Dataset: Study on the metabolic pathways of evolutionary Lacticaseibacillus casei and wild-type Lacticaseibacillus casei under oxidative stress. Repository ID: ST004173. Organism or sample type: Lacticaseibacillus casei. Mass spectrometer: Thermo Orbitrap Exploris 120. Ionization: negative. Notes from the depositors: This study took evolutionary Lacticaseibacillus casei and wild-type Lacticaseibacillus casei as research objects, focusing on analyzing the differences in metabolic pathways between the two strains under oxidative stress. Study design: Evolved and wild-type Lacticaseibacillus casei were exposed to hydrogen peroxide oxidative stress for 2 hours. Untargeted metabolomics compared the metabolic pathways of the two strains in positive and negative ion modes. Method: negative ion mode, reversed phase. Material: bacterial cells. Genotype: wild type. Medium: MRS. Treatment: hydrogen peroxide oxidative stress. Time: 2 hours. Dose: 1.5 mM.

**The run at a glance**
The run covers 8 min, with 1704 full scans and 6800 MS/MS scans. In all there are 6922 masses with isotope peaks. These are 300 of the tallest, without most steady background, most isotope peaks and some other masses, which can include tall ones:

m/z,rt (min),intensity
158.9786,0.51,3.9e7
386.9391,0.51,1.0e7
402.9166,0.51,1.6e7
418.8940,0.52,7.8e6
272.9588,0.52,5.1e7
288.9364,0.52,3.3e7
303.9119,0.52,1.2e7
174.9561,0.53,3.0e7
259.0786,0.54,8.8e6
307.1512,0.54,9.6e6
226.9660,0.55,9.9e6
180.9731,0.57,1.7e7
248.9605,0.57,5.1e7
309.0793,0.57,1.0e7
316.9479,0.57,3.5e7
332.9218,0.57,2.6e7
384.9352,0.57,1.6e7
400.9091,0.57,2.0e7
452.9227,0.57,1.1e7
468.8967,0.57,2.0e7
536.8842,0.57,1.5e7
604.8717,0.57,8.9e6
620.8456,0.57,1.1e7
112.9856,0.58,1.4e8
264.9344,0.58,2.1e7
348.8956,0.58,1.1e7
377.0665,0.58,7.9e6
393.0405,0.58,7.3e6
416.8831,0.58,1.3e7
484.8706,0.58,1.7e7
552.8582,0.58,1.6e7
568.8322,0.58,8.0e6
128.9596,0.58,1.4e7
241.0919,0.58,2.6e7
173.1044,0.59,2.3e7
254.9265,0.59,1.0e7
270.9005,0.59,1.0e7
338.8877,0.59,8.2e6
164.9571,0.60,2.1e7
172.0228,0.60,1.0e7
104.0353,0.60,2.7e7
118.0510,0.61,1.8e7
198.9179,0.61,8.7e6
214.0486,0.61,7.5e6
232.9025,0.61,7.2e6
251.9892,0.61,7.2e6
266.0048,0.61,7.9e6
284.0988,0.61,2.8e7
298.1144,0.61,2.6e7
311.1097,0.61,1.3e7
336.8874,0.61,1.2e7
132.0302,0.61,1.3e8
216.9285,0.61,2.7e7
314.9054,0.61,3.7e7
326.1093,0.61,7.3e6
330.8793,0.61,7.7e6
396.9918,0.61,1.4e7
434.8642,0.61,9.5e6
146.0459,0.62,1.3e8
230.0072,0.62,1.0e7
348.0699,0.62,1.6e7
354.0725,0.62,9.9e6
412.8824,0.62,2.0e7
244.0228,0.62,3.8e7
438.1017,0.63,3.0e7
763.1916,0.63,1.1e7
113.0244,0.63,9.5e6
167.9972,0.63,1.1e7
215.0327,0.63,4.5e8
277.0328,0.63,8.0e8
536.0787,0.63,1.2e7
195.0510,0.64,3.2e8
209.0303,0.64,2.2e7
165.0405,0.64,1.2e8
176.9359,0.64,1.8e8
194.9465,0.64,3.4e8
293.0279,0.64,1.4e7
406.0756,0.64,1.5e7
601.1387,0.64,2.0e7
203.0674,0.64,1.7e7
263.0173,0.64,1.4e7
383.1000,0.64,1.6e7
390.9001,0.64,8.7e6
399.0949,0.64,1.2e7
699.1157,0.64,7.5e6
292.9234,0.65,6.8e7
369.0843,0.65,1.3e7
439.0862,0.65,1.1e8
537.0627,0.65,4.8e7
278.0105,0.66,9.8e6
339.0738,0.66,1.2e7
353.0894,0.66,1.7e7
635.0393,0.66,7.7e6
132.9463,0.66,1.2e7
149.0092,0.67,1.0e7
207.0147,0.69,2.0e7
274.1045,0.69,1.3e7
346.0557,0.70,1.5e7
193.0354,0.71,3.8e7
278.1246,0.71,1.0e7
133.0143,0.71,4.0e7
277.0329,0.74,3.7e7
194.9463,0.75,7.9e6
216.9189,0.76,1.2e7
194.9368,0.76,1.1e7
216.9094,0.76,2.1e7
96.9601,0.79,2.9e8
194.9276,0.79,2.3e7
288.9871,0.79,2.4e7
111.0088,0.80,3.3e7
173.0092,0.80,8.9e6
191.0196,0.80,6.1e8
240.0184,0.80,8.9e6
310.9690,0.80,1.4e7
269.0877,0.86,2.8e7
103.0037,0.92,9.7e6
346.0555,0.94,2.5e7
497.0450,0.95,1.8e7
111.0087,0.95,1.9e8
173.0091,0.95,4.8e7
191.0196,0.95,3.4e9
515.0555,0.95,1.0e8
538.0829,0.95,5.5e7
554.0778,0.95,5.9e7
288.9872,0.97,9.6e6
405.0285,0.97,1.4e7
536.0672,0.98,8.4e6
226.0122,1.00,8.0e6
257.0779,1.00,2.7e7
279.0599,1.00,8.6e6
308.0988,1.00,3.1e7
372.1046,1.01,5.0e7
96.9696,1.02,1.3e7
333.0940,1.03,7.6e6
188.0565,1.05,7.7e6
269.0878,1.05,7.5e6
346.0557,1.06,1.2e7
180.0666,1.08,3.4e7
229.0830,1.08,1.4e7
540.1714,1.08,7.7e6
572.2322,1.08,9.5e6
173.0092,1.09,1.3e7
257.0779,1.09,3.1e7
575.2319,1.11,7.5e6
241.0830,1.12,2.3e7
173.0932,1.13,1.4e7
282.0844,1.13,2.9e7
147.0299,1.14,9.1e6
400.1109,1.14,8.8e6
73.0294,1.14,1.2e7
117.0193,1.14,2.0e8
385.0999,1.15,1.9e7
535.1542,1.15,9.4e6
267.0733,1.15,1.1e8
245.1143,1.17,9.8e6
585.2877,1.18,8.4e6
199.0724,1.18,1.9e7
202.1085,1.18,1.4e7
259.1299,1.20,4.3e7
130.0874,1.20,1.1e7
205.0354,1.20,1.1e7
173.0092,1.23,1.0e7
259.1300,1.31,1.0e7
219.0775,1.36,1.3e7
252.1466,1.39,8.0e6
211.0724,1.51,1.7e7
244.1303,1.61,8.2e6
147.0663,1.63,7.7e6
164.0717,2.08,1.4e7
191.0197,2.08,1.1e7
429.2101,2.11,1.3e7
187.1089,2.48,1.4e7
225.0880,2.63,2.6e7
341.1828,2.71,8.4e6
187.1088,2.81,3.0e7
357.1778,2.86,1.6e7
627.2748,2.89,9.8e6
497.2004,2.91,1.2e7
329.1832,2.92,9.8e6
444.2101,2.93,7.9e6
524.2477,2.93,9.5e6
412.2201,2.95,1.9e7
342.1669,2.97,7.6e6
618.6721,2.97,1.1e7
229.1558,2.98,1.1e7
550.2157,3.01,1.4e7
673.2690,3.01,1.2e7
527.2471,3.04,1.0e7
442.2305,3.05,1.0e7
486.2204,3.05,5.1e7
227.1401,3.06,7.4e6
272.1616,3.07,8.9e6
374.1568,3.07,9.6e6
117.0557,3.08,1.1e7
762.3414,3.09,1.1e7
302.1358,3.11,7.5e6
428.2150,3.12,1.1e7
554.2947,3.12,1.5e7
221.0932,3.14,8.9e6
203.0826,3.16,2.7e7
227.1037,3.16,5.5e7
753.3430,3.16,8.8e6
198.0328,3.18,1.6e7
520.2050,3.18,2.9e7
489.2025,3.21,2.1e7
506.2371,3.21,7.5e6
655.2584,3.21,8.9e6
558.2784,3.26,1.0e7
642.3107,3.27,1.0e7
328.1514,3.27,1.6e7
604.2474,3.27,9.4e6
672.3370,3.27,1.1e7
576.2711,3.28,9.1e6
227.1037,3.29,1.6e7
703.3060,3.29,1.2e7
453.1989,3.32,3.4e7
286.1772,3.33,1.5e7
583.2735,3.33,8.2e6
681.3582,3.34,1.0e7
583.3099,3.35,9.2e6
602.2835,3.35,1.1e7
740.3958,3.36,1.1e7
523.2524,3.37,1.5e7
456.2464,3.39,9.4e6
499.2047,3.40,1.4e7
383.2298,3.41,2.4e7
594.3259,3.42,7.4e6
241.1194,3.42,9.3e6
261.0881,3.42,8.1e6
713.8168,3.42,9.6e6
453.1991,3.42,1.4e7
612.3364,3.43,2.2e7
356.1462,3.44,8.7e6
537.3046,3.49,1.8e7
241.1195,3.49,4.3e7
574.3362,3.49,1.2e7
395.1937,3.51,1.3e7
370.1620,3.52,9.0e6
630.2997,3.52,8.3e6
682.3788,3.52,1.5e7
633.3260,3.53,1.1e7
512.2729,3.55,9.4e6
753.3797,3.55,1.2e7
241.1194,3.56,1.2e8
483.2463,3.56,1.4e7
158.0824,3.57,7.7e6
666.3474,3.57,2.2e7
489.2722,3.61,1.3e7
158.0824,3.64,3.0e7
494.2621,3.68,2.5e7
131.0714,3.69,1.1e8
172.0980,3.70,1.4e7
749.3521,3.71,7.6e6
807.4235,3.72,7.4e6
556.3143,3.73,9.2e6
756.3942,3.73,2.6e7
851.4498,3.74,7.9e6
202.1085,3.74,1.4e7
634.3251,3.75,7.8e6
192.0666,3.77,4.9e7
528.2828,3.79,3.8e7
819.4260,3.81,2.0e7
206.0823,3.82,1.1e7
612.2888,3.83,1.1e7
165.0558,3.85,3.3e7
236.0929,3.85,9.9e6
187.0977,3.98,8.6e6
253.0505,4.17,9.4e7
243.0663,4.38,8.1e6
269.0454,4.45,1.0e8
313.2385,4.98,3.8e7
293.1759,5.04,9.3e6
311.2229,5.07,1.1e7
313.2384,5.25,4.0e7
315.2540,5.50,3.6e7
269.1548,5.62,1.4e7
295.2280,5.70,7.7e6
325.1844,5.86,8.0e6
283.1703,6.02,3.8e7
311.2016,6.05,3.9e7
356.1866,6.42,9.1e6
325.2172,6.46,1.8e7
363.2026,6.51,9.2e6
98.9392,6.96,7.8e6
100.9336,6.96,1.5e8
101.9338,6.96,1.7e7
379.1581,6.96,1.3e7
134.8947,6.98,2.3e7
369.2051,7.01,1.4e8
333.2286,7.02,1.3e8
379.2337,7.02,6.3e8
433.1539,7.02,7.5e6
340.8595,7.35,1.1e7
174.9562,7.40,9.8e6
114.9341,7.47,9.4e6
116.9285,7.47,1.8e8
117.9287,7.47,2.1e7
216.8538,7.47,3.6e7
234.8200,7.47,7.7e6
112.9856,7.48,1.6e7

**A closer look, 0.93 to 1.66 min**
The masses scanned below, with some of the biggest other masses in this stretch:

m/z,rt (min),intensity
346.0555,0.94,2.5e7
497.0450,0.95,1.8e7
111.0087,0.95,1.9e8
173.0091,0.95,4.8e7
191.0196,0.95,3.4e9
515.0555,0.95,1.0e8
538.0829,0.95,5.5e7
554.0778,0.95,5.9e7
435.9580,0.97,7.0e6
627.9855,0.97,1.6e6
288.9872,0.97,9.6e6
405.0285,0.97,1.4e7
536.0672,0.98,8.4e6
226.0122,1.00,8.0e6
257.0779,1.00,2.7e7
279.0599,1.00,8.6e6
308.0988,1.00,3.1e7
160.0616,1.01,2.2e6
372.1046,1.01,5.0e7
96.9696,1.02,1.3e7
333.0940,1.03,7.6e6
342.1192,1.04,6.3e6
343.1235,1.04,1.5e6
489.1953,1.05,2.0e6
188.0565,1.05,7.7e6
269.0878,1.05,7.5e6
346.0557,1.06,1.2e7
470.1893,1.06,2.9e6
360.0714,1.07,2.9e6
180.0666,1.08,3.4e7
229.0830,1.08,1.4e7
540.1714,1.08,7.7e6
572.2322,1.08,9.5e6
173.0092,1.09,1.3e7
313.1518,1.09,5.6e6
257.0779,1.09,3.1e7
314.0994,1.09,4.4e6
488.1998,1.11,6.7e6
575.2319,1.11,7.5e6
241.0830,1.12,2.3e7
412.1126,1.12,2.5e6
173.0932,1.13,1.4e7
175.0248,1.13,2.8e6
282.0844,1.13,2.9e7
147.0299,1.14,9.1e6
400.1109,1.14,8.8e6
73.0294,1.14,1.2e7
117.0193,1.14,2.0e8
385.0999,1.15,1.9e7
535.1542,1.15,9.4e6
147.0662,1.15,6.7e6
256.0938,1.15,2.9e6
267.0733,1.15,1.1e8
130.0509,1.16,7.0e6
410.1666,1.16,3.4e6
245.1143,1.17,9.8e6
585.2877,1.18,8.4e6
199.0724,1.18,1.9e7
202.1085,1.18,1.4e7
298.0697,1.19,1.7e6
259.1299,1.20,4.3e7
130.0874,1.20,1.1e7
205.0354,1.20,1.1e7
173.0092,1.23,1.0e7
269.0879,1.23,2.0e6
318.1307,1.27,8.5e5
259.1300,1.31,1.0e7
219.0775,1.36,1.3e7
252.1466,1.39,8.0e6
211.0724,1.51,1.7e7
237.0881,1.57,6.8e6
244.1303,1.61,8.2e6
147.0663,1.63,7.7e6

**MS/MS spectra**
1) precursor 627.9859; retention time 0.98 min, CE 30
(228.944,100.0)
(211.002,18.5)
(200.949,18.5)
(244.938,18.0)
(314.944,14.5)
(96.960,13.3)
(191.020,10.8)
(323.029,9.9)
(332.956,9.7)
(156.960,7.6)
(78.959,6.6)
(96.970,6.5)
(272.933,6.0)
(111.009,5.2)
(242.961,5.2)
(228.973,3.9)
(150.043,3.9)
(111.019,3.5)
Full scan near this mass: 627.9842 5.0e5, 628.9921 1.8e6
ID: Reads as inorganic or metal-containing ion. (p = 0.65)

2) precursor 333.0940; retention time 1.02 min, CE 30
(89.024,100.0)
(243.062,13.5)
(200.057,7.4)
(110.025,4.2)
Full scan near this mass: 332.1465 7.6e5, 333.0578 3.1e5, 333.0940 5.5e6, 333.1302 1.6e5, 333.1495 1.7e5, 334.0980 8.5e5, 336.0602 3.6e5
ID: Best ion formula, uncertain: C12H17N2O9-. (p = 0.60).
Peak formulas, by exact mass: m/z 243.062 C9H11N2O6- loss of C3H6O3; m/z 200.057 C8H10NO5-; m/z 110.025 C5H4NO2-; m/z 89.024 C3H5O3-

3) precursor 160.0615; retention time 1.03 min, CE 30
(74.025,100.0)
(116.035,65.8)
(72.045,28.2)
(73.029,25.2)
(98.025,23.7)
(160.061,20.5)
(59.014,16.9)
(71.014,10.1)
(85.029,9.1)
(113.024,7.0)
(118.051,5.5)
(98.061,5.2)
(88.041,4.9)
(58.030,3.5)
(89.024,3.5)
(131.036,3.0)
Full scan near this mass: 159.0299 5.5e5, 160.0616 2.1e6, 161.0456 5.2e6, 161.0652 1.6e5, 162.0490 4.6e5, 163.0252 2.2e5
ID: [M-H]- of C6H11NO4; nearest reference N(C(C)=O)C(C(=O)O)C(C)O, or a close isomer.
Peak formulas, by exact mass: m/z 160.061 C6H10NO4- precursor; m/z 118.051 C4H8NO3- loss of C2H2O; m/z 116.035 C4H6NO3- loss of C2H4O; m/z 98.025 C4H4NO2- loss of C2H6O2; m/z 74.025 C2H4NO2- loss of C4H6O2; m/z 72.045 C3H6NO- loss of C3H4O3

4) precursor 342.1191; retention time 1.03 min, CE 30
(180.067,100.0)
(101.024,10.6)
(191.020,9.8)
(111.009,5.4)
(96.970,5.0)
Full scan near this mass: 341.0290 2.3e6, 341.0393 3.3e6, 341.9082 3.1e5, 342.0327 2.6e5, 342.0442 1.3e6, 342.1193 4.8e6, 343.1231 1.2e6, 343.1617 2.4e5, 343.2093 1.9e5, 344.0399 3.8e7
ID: Ion C15H20NO8-, likely [M-H]- of C15H21NO8; structure open. (p = 0.89).
Peak formulas, by exact mass: m/z 191.020 C6H7O7-; m/z 180.067 C9H10NO3-; m/z 111.009 C5H3O3-; m/z 101.024 C4H5O3-
Chance of each structure for C15H21NO8 [M-H]-: beta-Glucopyranosyl-O-tyrosine, NC(Cc1ccc(OC2OC(CO)C(O)C(O)C2O)cc1)C(=O)O 0.06; NC(Cc1ccc(O)cc1)C(=O)OCC1(O)OC(CO)C(O)C1O 0.05; not listed 0.89

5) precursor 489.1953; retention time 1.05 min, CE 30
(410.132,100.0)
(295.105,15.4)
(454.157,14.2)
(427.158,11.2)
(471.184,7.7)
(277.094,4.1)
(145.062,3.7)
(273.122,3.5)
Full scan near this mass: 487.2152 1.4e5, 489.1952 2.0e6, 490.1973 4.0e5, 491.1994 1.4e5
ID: Ion C18H29N6O10-, likely [M-H]- of C18H30N6O10; structure open. (p = 0.99).
Peak formulas, by exact mass: m/z 471.184 C18H27N6O9- loss of H2O; m/z 454.157 C18H24N5O9- loss of H2O + NH3; m/z 427.158 C16H23N6O8- loss of C2H6O2; m/z 410.132 C16H20N5O8-; m/z 295.105 C12H15N4O5-; m/z 277.094 C12H13N4O4-

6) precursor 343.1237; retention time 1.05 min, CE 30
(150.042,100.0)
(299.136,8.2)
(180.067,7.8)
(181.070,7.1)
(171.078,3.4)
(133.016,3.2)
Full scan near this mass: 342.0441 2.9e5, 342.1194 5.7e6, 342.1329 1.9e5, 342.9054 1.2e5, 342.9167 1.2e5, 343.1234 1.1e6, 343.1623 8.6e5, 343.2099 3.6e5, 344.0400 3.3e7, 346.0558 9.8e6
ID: Best ion formula, uncertain: C15H20NO8-. The selected precursor is its M+1 isotope peak. The spectrum may be mixed.

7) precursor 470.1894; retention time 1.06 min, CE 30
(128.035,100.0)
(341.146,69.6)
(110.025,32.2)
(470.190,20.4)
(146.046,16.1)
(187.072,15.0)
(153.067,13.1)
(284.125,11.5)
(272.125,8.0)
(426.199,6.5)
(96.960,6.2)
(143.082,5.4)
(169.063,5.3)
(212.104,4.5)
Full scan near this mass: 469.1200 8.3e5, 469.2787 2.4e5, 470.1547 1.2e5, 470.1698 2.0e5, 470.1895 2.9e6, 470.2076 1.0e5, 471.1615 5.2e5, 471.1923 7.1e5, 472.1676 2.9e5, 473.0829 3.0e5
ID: Composition C19H28N5O9-; not identified further. (p = 0.94). Likely class: Polypeptides.
Peak formulas, by exact mass: m/z 470.190 C19H28N5O9- precursor; m/z 426.199 C18H28N5O7- loss of CO2; m/z 341.146 C14H21N4O6-; m/z 284.125 C12H18N3O5-; m/z 272.125 C11H18N3O5-; m/z 212.104 C9H14N3O3-; m/z 187.072 C7H11N2O4-; m/z 169.063 C7H9N2O3-; m/z 153.067 C7H9N2O2-; m/z 146.046 C5H8NO4-; m/z 143.082 C6H11N2O2-; m/z 128.035 C5H6NO3-; m/z 110.025 C5H4NO2-

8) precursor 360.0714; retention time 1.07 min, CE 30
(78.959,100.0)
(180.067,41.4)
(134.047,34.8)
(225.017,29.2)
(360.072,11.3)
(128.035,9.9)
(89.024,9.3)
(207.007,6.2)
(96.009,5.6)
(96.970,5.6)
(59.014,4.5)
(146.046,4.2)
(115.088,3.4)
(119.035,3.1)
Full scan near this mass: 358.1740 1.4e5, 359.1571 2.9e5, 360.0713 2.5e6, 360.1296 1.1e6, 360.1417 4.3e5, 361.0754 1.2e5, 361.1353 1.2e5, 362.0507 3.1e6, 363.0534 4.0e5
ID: Composition C11H15N5O7P-; not identified further. (p = 0.99).
Peak formulas, by exact mass: m/z 360.072 C11H15N5O7P- precursor; m/z 225.017 C6H10O7P-; m/z 207.007 C6H8O6P-; m/z 180.067 C9H10NO3-; m/z 146.046 C5H8NO4-; m/z 134.047 C5H4N5-; m/z 128.035 C5H6NO3-; m/z 96.970 H2O4P-; m/z 96.009 C4H2NO2-; m/z 89.024 C3H5O3-; m/z 78.959 O3P-; m/z 59.014 C2H3O2-

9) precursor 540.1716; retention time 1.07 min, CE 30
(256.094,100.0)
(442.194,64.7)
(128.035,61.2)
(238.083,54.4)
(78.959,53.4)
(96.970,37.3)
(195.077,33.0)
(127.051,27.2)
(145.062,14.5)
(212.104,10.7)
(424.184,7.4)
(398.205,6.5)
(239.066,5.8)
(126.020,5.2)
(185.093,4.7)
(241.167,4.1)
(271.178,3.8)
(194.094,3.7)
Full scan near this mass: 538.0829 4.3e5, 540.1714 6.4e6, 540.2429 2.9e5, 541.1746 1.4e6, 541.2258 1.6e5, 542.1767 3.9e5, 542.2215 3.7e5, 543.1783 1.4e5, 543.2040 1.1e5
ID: Ion C18H31N5O12P-, likely [M-H]- of C18H32N5O12P; structure open. (p = 0.98). Likely class: Polypeptides.
Peak formulas, by exact mass: m/z 442.194 C18H28N5O8- loss of H3PO4; m/z 398.205 C17H28N5O6-; m/z 256.094 C10H14N3O5-; m/z 241.167 C11H21N4O2-; m/z 238.083 C10H12N3O4-; m/z 212.104 C9H14N3O3-; m/z 195.077 C9H11N2O3-; m/z 185.093 C8H13N2O3-; m/z 145.062 C5H9N2O3-; m/z 128.035 C5H6NO3-; m/z 127.051 C5H7N2O2-; m/z 126.020 C5H4NO3-; m/z 96.970 H2O4P-; m/z 78.959 O3P-

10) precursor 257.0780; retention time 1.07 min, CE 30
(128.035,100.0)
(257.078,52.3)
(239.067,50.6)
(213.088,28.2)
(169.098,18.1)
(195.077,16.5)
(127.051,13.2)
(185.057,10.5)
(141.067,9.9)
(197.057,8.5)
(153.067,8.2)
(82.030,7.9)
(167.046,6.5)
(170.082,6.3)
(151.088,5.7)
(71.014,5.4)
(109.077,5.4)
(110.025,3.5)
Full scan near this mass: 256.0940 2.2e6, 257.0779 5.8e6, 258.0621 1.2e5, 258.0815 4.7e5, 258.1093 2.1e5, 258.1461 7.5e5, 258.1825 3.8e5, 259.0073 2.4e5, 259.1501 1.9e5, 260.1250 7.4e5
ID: Composition C10H13N2O6-; not identified further. (p = 1.00). Likely class: Carboxylic acids and derivatives.
Peak formulas, by exact mass: m/z 257.078 C10H13N2O6- precursor; m/z 239.067 C10H11N2O5- loss of H2O; m/z 213.088 C9H13N2O4- loss of CO2; m/z 197.057 C8H9N2O4- loss of C2H4O2; m/z 195.077 C9H11N2O3- loss of CH2O3; m/z 185.057 C7H9N2O4- loss of C3H4O2; m/z 170.082 C8H12NO3- loss of C2HNO3; m/z 169.098 C8H13N2O2- loss of C2O4; m/z 167.046 C7H7N2O3- loss of C3H6O3; m/z 153.067 C7H9N2O2-; m/z 151.088 C8H11N2O-; m/z 141.067 C6H9N2O2-; m/z 128.035 C5H6NO3-; m/z 127.051 C5H7N2O2-; m/z 109.077 C6H9N2-; m/z 82.030 C4H4NO-; m/z 71.014 C3H3O2-

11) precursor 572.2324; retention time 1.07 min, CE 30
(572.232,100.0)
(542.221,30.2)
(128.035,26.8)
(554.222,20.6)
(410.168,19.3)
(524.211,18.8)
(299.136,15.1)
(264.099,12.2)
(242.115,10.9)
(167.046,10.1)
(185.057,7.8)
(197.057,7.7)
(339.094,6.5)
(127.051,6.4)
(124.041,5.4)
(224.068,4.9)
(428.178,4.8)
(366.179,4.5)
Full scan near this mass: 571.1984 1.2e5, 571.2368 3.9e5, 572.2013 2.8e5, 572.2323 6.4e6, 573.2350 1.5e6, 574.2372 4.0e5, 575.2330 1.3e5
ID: Ion C22H34N7O11-, likely [M-H]- of C22H35N7O11; structure open. (p = 0.99).
Peak formulas, by exact mass: m/z 572.232 C22H34N7O11- precursor; m/z 554.222 C22H32N7O10- loss of H2O; m/z 542.221 C21H32N7O10- loss of CH2O; m/z 524.211 C21H30N7O9- loss of CH4O2; m/z 428.178 C17H26N5O8-; m/z 299.136 C12H19N4O5-; m/z 264.099 C12H14N3O4-; m/z 242.115 C10H16N3O4-; m/z 224.068 C9H10N3O4-; m/z 197.057 C8H9N2O4-; m/z 185.057 C7H9N2O4-; m/z 167.046 C7H7N2O3-; m/z 128.035 C5H6NO3-; m/z 127.051 C5H7N2O2-; m/z 124.041 C6H6NO2-

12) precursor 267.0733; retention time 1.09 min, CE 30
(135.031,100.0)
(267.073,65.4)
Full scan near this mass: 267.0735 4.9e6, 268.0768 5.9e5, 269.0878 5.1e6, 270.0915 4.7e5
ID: Ion C10H11N4O5-, likely [M-H]- of C10H12N4O5; structure open. (p = 0.93).
Peak formulas, by exact mass: m/z 267.073 C10H11N4O5- precursor; m/z 135.031 C5H3N4O-
Chance of each structure for C10H12N4O5 [M-H]-: Inosine, O=c1nc[nH]c2c1ncn2C1OC(CO)C(O)C1O 0.16; Allopurinol riboside, OCC1OC(n2ncc3c(O)ncnc32)C(O)C1O 0.15; 2-(6-hydroxypurin-9-yl)oxane-3,4,5-triol, Oc1ncnc2c1ncn2C1OCC(O)C(O)C1O 0.04; not listed 0.65

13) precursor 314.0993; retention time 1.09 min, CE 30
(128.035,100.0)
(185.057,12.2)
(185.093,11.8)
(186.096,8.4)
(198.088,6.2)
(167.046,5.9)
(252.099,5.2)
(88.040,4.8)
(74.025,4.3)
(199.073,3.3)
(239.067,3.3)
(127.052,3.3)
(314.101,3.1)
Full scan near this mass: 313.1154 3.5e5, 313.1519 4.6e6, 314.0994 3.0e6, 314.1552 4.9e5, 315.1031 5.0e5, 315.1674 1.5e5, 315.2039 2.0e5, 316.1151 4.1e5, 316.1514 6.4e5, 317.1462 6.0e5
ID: Ion C12H16N3O7-, likely [M-H]- of C12H17N3O7; structure open. (p = 0.90).
Peak formulas, by exact mass: m/z 314.101 C12H16N3O7- precursor; m/z 252.099 C11H14N3O4- loss of CH2O3; m/z 198.088 C8H12N3O3-; m/z 185.093 C8H13N2O3-; m/z 185.057 C7H9N2O4-; m/z 167.046 C7H7N2O3-; m/z 128.035 C5H6NO3-; m/z 88.040 C3H6NO2-; m/z 74.025 C2H4NO2-
Chance of each structure for C12H17N3O7 [M-H]-: O=C(O)CCC(NC(=O)C1CCC(=O)N1)C(=O)NCC(=O)O (in silico) 0.09; NCC(=O)N1C(=O)CCC1C(=O)NC(CCC(=O)O)C(=O)O 0.04; O=C(O)CCC(NC(=O)CNC(=O)C1CCC(=O)N1)C(=O)O (in silico) 0.03; not listed 0.84

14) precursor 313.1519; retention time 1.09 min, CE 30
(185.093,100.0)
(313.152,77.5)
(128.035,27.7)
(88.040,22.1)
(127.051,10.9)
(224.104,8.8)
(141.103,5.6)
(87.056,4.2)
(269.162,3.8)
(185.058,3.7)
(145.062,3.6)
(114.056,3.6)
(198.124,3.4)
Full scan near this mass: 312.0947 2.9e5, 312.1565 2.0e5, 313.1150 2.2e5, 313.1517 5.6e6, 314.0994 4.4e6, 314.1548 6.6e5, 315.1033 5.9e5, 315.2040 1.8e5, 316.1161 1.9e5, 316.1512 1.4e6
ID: Ion C13H21N4O5-, likely [M-H]- of C13H22N4O5; structure open. (p = 1.00). Likely class: Polypeptides.
Peak formulas, by exact mass: m/z 313.152 C13H21N4O5- precursor; m/z 224.104 C10H14N3O3- loss of C3H7NO2; m/z 185.093 C8H13N2O3-; m/z 141.103 C7H13N2O-; m/z 128.035 C5H6NO3-; m/z 127.051 C5H7N2O2-; m/z 88.040 C3H6NO2-; m/z 87.056 C3H7N2O-
Chance of each structure for C13H22N4O5 [M-H]-: CC(N)C(=O)NCC(=O)N1CCCC1C(=O)NC(C)C(=O)O (in silico) 0.12; CC(NC(=O)C1CCCN1C(=O)C(C)NC(=O)CN)C(=O)O 0.06; not listed 0.82

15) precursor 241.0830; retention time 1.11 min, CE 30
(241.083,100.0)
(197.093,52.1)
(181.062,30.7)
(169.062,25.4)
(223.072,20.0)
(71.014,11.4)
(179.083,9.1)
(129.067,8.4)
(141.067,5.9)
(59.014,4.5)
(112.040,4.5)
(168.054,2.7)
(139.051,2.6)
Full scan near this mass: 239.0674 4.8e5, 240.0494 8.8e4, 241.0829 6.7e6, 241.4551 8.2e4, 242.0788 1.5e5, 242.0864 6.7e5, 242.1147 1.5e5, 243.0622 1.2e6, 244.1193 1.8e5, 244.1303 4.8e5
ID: Composition C10H13N2O5-; not identified further. (p = 1.00). Likely class: Carboxylic acids and derivatives.
Peak formulas, by exact mass: m/z 241.083 C10H13N2O5- precursor; m/z 223.072 C10H11N2O4- loss of H2O; m/z 197.093 C9H13N2O3- loss of CO2; m/z 181.062 C8H9N2O3- loss of C2H4O2; m/z 179.083 C9H11N2O2- loss of CH2O3; m/z 169.062 C7H9N2O3- loss of C3H4O2; m/z 141.067 C6H9N2O2-; m/z 139.051 C6H7N2O2-; m/z 129.067 C5H9N2O2-; m/z 112.040 C5H6NO2-; m/z 71.014 C3H3O2-; m/z 59.014 C2H3O2-

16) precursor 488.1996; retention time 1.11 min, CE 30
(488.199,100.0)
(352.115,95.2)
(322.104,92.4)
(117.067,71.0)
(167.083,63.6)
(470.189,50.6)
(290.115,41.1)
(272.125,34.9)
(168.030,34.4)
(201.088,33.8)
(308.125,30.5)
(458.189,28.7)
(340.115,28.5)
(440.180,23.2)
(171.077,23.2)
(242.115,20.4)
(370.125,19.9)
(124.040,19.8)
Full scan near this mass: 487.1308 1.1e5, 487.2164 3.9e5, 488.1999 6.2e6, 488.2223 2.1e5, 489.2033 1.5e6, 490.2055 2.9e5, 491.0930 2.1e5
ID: Ion C19H30N5O10-, likely [M-H]- of C19H31N5O10; structure open. (p = 0.99). Likely class: Polypeptides.
Peak formulas, by exact mass: m/z 488.199 C19H30N5O10- precursor; m/z 470.189 C19H28N5O9- loss of H2O; m/z 458.189 C18H28N5O9- loss of CH2O; m/z 440.180 C18H26N5O8- loss of CH4O2; m/z 370.125 C15H20N3O8-; m/z 352.115 C15H18N3O7-; m/z 340.115 C14H18N3O7-; m/z 322.104 C14H16N3O6-; m/z 308.125 C14H18N3O5-; m/z 290.115 C14H16N3O4-; m/z 272.125 C11H18N3O5-; m/z 242.115 C10H16N3O4-; m/z 201.088 C8H13N2O4-; m/z 171.077 C7H11N2O3-; m/z 168.030 C7H6NO4-; m/z 167.083 C8H11N2O2-; m/z 124.040 C6H6NO2-; m/z 117.067 C4H9N2O2-

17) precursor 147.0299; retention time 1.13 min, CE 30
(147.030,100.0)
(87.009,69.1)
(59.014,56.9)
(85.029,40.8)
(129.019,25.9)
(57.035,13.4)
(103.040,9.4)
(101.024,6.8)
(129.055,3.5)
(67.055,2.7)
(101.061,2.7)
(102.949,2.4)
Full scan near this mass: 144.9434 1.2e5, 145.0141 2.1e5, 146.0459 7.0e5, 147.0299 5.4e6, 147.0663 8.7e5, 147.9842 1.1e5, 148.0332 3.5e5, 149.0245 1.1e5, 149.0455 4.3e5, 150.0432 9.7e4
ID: Composition C5H7O5-; not identified further. (p = 1.00).
Peak formulas, by exact mass: m/z 147.030 C5H7O5- precursor; m/z 129.019 C5H5O4- loss of H2O; m/z 103.040 C4H7O3- loss of CO2; m/z 101.024 C4H5O3- loss of CH2O2; m/z 87.009 C3H3O3- loss of C2H4O2; m/z 85.029 C4H5O2- loss of CH2O3; m/z 59.014 C2H3O2- loss of C3H4O3; m/z 57.035 C3H5O- loss of C2H2O4

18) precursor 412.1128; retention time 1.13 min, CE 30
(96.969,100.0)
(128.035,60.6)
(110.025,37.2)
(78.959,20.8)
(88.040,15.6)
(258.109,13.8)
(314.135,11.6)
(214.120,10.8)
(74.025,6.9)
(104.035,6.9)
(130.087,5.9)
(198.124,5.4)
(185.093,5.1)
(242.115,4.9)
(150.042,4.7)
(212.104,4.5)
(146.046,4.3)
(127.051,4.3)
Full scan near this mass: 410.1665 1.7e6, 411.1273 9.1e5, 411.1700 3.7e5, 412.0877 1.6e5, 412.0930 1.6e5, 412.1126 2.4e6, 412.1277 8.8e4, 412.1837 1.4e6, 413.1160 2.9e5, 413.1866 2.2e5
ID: Ion C13H23N3O10P-, likely [M-H]- of C13H24N3O10P; structure open. (p = 0.96).
Peak formulas, by exact mass: m/z 314.135 C13H20N3O6- loss of H3PO4; m/z 258.109 C10H16N3O5-; m/z 242.115 C10H16N3O4-; m/z 214.120 C9H16N3O3-; m/z 212.104 C9H14N3O3-; m/z 198.124 C9H16N3O2-; m/z 185.093 C8H13N2O3-; m/z 146.046 C5H8NO4-; m/z 130.087 C6H12NO2-; m/z 128.035 C5H6NO3-; m/z 127.051 C5H7N2O2-; m/z 110.025 C5H4NO2-; m/z 104.035 C3H6NO3-; m/z 96.969 H2O4P-; m/z 88.040 C3H6NO2-; m/z 78.959 O3P-; m/z 74.025 C2H4NO2-

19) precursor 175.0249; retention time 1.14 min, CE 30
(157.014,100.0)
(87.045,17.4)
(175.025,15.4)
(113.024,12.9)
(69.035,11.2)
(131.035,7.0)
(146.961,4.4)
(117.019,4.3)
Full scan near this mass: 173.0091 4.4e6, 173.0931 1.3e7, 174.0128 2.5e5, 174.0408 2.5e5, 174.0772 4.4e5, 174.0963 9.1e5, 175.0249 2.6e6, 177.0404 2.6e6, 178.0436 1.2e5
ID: Putatively Tricarballylic acid (C6H8O6, [M-H]-): O=C(O)CC(CC(=O)O)C(=O)O. Belongs to Organic acids and derivatives > Carboxylic acids and derivatives.
Peak formulas, by exact mass: m/z 175.025 C6H7O6- precursor; m/z 157.014 C6H5O5- loss of H2O; m/z 131.035 C5H7O4- loss of CO2; m/z 113.024 C5H5O3- loss of CH2O3; m/z 87.045 C4H7O2- loss of C2O4; m/z 69.035 C4H5O-

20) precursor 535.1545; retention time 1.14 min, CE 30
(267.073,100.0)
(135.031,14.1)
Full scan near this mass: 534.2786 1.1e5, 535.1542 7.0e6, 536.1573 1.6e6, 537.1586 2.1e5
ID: Appears at about the same time as scan 12, and the two masses fit one molecule, C10H12N4O5, as [M-H]- there and [2M-H]- here. So this ion is probably C20H23N8O10-.
Peak formulas, by exact mass: m/z 267.073 C10H11N4O5-; m/z 135.031 C5H3N4O-

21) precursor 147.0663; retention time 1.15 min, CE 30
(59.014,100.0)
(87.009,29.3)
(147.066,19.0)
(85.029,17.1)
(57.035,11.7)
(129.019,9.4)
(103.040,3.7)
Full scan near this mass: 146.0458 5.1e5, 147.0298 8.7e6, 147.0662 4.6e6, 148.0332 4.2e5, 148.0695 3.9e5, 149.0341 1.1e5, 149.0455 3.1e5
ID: Composition C6H11O4-; not identified further. (p = 1.00).
Peak formulas, by exact mass: m/z 147.066 C6H11O4- precursor; m/z 87.009 C3H3O3- loss of C3H8O; m/z 85.029 C4H5O2- loss of C2H6O2; m/z 59.014 C2H3O2- loss of C4H8O2; m/z 57.035 C3H5O- loss of C3H6O3

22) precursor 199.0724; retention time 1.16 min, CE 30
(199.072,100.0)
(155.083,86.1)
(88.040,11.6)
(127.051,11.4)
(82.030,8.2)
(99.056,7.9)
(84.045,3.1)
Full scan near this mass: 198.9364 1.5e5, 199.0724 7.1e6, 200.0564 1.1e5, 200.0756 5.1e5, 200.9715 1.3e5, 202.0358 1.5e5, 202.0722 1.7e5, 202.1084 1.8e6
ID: Composition C8H11N2O4-; not identified further. (p = 1.00). Likely class: Carboxylic acids and derivatives.
Peak formulas, by exact mass: m/z 199.072 C8H11N2O4- precursor; m/z 155.083 C7H11N2O2- loss of CO2; m/z 127.051 C5H7N2O2- loss of C3H4O2; m/z 99.056 C4H7N2O-; m/z 88.040 C3H6NO2-; m/z 82.030 C4H4NO-

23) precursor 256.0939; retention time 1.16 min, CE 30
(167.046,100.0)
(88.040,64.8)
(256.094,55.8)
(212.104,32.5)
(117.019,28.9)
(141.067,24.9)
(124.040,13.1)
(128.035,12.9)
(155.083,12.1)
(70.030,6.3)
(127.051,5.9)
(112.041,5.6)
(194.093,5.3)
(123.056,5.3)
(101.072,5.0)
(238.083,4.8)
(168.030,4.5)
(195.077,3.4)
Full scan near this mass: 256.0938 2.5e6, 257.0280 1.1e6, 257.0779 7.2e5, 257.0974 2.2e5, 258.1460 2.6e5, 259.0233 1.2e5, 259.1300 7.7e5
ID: Composition C10H14N3O5-; not identified further. (p = 1.00).
Peak formulas, by exact mass: m/z 256.094 C10H14N3O5- precursor; m/z 238.083 C10H12N3O4- loss of H2O; m/z 212.104 C9H14N3O3- loss of CO2; m/z 194.093 C9H12N3O2- loss of CH2O3; m/z 168.030 C7H6NO4- loss of C3H8N2O; m/z 167.046 C7H7N2O3- loss of C3H7NO2; m/z 155.083 C7H11N2O2-; m/z 141.067 C6H9N2O2-; m/z 128.035 C5H6NO3-; m/z 127.051 C5H7N2O2-; m/z 124.040 C6H6NO2-; m/z 123.056 C6H7N2O-; m/z 117.019 C4H5O4-; m/z 112.041 C5H6NO2-; m/z 101.072 C4H9N2O-; m/z 88.040 C3H6NO2-; m/z 70.030 C3H4NO-

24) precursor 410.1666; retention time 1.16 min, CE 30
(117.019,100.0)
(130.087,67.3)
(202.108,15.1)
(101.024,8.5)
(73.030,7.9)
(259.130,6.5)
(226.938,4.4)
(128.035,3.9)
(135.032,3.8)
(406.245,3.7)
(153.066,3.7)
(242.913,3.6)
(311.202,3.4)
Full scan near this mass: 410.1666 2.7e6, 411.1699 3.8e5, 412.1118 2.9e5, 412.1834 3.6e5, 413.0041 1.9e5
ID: Level 4: C16H28NO11-.
Peak formulas, by exact mass: m/z 202.108 C9H16NO4-; m/z 130.087 C6H12NO2-; m/z 117.019 C4H5O4-; m/z 101.024 C4H5O3-; m/z 73.030 C3H5O2-

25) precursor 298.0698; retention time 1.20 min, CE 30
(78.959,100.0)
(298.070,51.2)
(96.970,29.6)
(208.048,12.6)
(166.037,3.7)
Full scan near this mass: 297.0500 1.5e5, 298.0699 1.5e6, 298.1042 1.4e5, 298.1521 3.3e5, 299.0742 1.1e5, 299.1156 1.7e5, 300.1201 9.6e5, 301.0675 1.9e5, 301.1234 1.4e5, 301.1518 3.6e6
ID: [M-H]- of C9H18NO8P, probably Phosphopantothenic acid, CC(C)(COP(=O)(O)O)C(O)C(=O)NCCC(=O)O. (p = 0.73). Likely class: Carboxylic acids and derivatives.
Peak formulas, by exact mass: m/z 298.070 C9H17NO8P- precursor; m/z 96.970 H2O4P- dihydrogen phosphate; m/z 78.959 O3P- metaphosphate
Chance of each structure for C9H18NO8P [M-H]-: Phosphopantothenic acid, CC(C)(COP(=O)(O)O)C(O)C(=O)NCCC(=O)O 0.73; CC(NC(=O)C(O)C(C)(C)COP(=O)(O)O)C(=O)O 0.03; not listed 0.24

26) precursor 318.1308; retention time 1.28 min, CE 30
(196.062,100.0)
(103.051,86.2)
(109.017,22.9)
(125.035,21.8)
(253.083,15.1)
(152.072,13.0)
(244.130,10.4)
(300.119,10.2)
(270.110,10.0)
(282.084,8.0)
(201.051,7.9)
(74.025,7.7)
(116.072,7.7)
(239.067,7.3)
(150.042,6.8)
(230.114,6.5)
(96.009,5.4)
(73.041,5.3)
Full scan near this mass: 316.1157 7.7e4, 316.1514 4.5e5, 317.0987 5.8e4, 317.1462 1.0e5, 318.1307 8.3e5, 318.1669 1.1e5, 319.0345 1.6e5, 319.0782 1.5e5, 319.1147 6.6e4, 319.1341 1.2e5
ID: [M-H]- of C12H21N3O7; a weak lead is Ser-Asp-Val, CC(C)C(NC(=O)C(CC(=O)O)NC(=O)C(N)CO)C(=O)O or something close to it. (p = 0.63).
Peak formulas, by exact mass: m/z 300.119 C12H18N3O6- loss of H2O; m/z 270.110 C11H16N3O5- loss of CH4O2; m/z 253.083 C11H13N2O5-; m/z 244.130 C10H18N3O4- loss of C2H2O3; m/z 239.067 C10H11N2O5-; m/z 230.114 C9H16N3O4- loss of C3H4O3; m/z 201.051 C7H9N2O5-; m/z 196.062 C9H10NO4-; m/z 152.072 C8H10NO2-; m/z 125.035 C5H5N2O2-; m/z 116.072 C5H10NO2-; m/z 109.017 C5H3NO2-•; m/z 103.051 C3H7N2O2-; m/z 96.009 C4H2NO2-; m/z 74.025 C2H4NO2-; m/z 73.041 C2H5N2O-

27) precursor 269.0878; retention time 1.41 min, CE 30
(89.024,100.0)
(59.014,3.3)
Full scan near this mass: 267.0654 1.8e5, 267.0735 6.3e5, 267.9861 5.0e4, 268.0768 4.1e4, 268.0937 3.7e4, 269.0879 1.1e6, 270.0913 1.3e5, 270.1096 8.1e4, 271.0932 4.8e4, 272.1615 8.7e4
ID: Composition C9H17O9-; not identified further. (p = 0.99).
Peak formulas, by exact mass: m/z 89.024 C3H5O3-

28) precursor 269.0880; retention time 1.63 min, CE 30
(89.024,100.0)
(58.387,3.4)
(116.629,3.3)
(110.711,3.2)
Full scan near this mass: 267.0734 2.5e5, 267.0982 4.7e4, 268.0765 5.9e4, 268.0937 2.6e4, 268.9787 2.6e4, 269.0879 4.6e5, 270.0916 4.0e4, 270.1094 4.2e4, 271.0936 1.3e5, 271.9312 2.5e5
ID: Composition C9H17O9-; not identified further. A better scan would help confirm this. (p = 0.97).
Peak formulas, by exact mass: m/z 89.024 C3H5O3-

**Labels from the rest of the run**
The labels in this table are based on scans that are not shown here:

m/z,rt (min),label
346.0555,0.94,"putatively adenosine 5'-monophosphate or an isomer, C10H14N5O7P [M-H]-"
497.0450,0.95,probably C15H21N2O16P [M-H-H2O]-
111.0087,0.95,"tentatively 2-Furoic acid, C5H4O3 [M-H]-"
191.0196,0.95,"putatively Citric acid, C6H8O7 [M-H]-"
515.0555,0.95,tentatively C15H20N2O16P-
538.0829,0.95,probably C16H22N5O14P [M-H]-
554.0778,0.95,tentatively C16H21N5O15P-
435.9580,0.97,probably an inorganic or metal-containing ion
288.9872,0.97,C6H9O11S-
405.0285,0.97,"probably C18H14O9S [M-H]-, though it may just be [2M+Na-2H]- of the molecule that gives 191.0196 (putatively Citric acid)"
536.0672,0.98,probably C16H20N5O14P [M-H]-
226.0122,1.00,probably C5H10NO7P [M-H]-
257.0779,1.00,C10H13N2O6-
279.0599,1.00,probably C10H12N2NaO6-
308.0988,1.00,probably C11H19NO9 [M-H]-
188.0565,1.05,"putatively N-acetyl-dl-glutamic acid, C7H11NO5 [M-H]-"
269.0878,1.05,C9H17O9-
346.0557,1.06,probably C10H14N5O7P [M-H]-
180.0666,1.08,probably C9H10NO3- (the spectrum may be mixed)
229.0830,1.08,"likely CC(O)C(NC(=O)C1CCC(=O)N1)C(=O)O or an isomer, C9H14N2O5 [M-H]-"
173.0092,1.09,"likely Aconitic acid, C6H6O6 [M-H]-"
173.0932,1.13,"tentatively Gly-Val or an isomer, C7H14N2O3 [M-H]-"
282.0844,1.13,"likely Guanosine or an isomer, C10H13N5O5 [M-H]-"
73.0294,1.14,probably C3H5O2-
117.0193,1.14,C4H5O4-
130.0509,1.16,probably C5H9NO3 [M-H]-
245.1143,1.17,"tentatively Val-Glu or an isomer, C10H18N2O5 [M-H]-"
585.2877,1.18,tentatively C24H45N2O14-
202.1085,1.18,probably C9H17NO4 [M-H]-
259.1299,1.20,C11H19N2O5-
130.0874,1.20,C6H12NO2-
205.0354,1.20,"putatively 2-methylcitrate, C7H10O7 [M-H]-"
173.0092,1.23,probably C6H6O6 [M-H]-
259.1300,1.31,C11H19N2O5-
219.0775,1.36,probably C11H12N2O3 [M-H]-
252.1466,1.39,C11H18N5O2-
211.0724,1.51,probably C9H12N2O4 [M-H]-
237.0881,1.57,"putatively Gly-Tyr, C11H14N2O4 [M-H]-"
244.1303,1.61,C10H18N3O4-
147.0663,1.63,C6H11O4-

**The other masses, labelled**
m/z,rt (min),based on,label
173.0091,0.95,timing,probably [M-H-H2O]- of the molecule that gives 191.0196 (putatively Citric acid)
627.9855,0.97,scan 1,probably an inorganic or metal-containing ion
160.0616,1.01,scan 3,"tentatively CC(=O)NC(C(=O)O)C(C)O or an isomer, C6H11NO4 [M-H]-"
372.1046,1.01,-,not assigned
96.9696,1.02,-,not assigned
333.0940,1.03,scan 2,tentatively C12H17N2O9-
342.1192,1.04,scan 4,probably C15H21NO8 [M-H]-
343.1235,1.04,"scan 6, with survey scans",probably an isotope peak of 342.1192
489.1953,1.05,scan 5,probably C18H30N6O10 [M-H]-
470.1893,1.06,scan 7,C19H28N5O9-
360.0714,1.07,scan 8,C11H15N5O7P-
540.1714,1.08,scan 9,probably C18H32N5O12P [M-H]-
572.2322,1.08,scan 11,probably C22H35N7O11 [M-H]-
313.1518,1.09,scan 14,probably C13H22N4O5 [M-H]-
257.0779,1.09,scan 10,C10H13N2O6-
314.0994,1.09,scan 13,probably C12H17N3O7 [M-H]-
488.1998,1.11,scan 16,probably C19H31N5O10 [M-H]-
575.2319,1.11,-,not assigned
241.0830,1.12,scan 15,C10H13N2O5-
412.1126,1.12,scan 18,probably C13H24N3O10P [M-H]-
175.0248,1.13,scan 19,"putatively Tricarballylic acid, C6H8O6 [M-H]-"
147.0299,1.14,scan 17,C5H7O5-
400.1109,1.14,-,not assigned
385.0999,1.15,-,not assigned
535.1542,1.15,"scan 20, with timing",probably [2M-H]- of the molecule that gives 267.0733 (C10H12N4O5)
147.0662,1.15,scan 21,C6H11O4-
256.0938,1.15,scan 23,C10H14N3O5-
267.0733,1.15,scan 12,probably C10H12N4O5 [M-H]-
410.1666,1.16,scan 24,C16H28NO11-
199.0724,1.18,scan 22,C8H11N2O4-
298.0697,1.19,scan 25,"likely Phosphopantothenic acid, C9H18NO8P [M-H]-"
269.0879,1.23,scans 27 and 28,C9H17O9-
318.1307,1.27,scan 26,"tentatively Ser-Asp-Val or an isomer, C12H21N3O7 [M-H]-"

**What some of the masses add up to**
- At 0.95 min, 2 masses probably come from one molecule, putatively Citric acid (C6H8O7): 191.0196 [M-H]- and 173.0091 [M-H-H2O]-.
- At 1.15 min, 2 masses probably come from one molecule, C10H12N4O5: 267.0733 [M-H]- and 535.1542 [2M-H]-.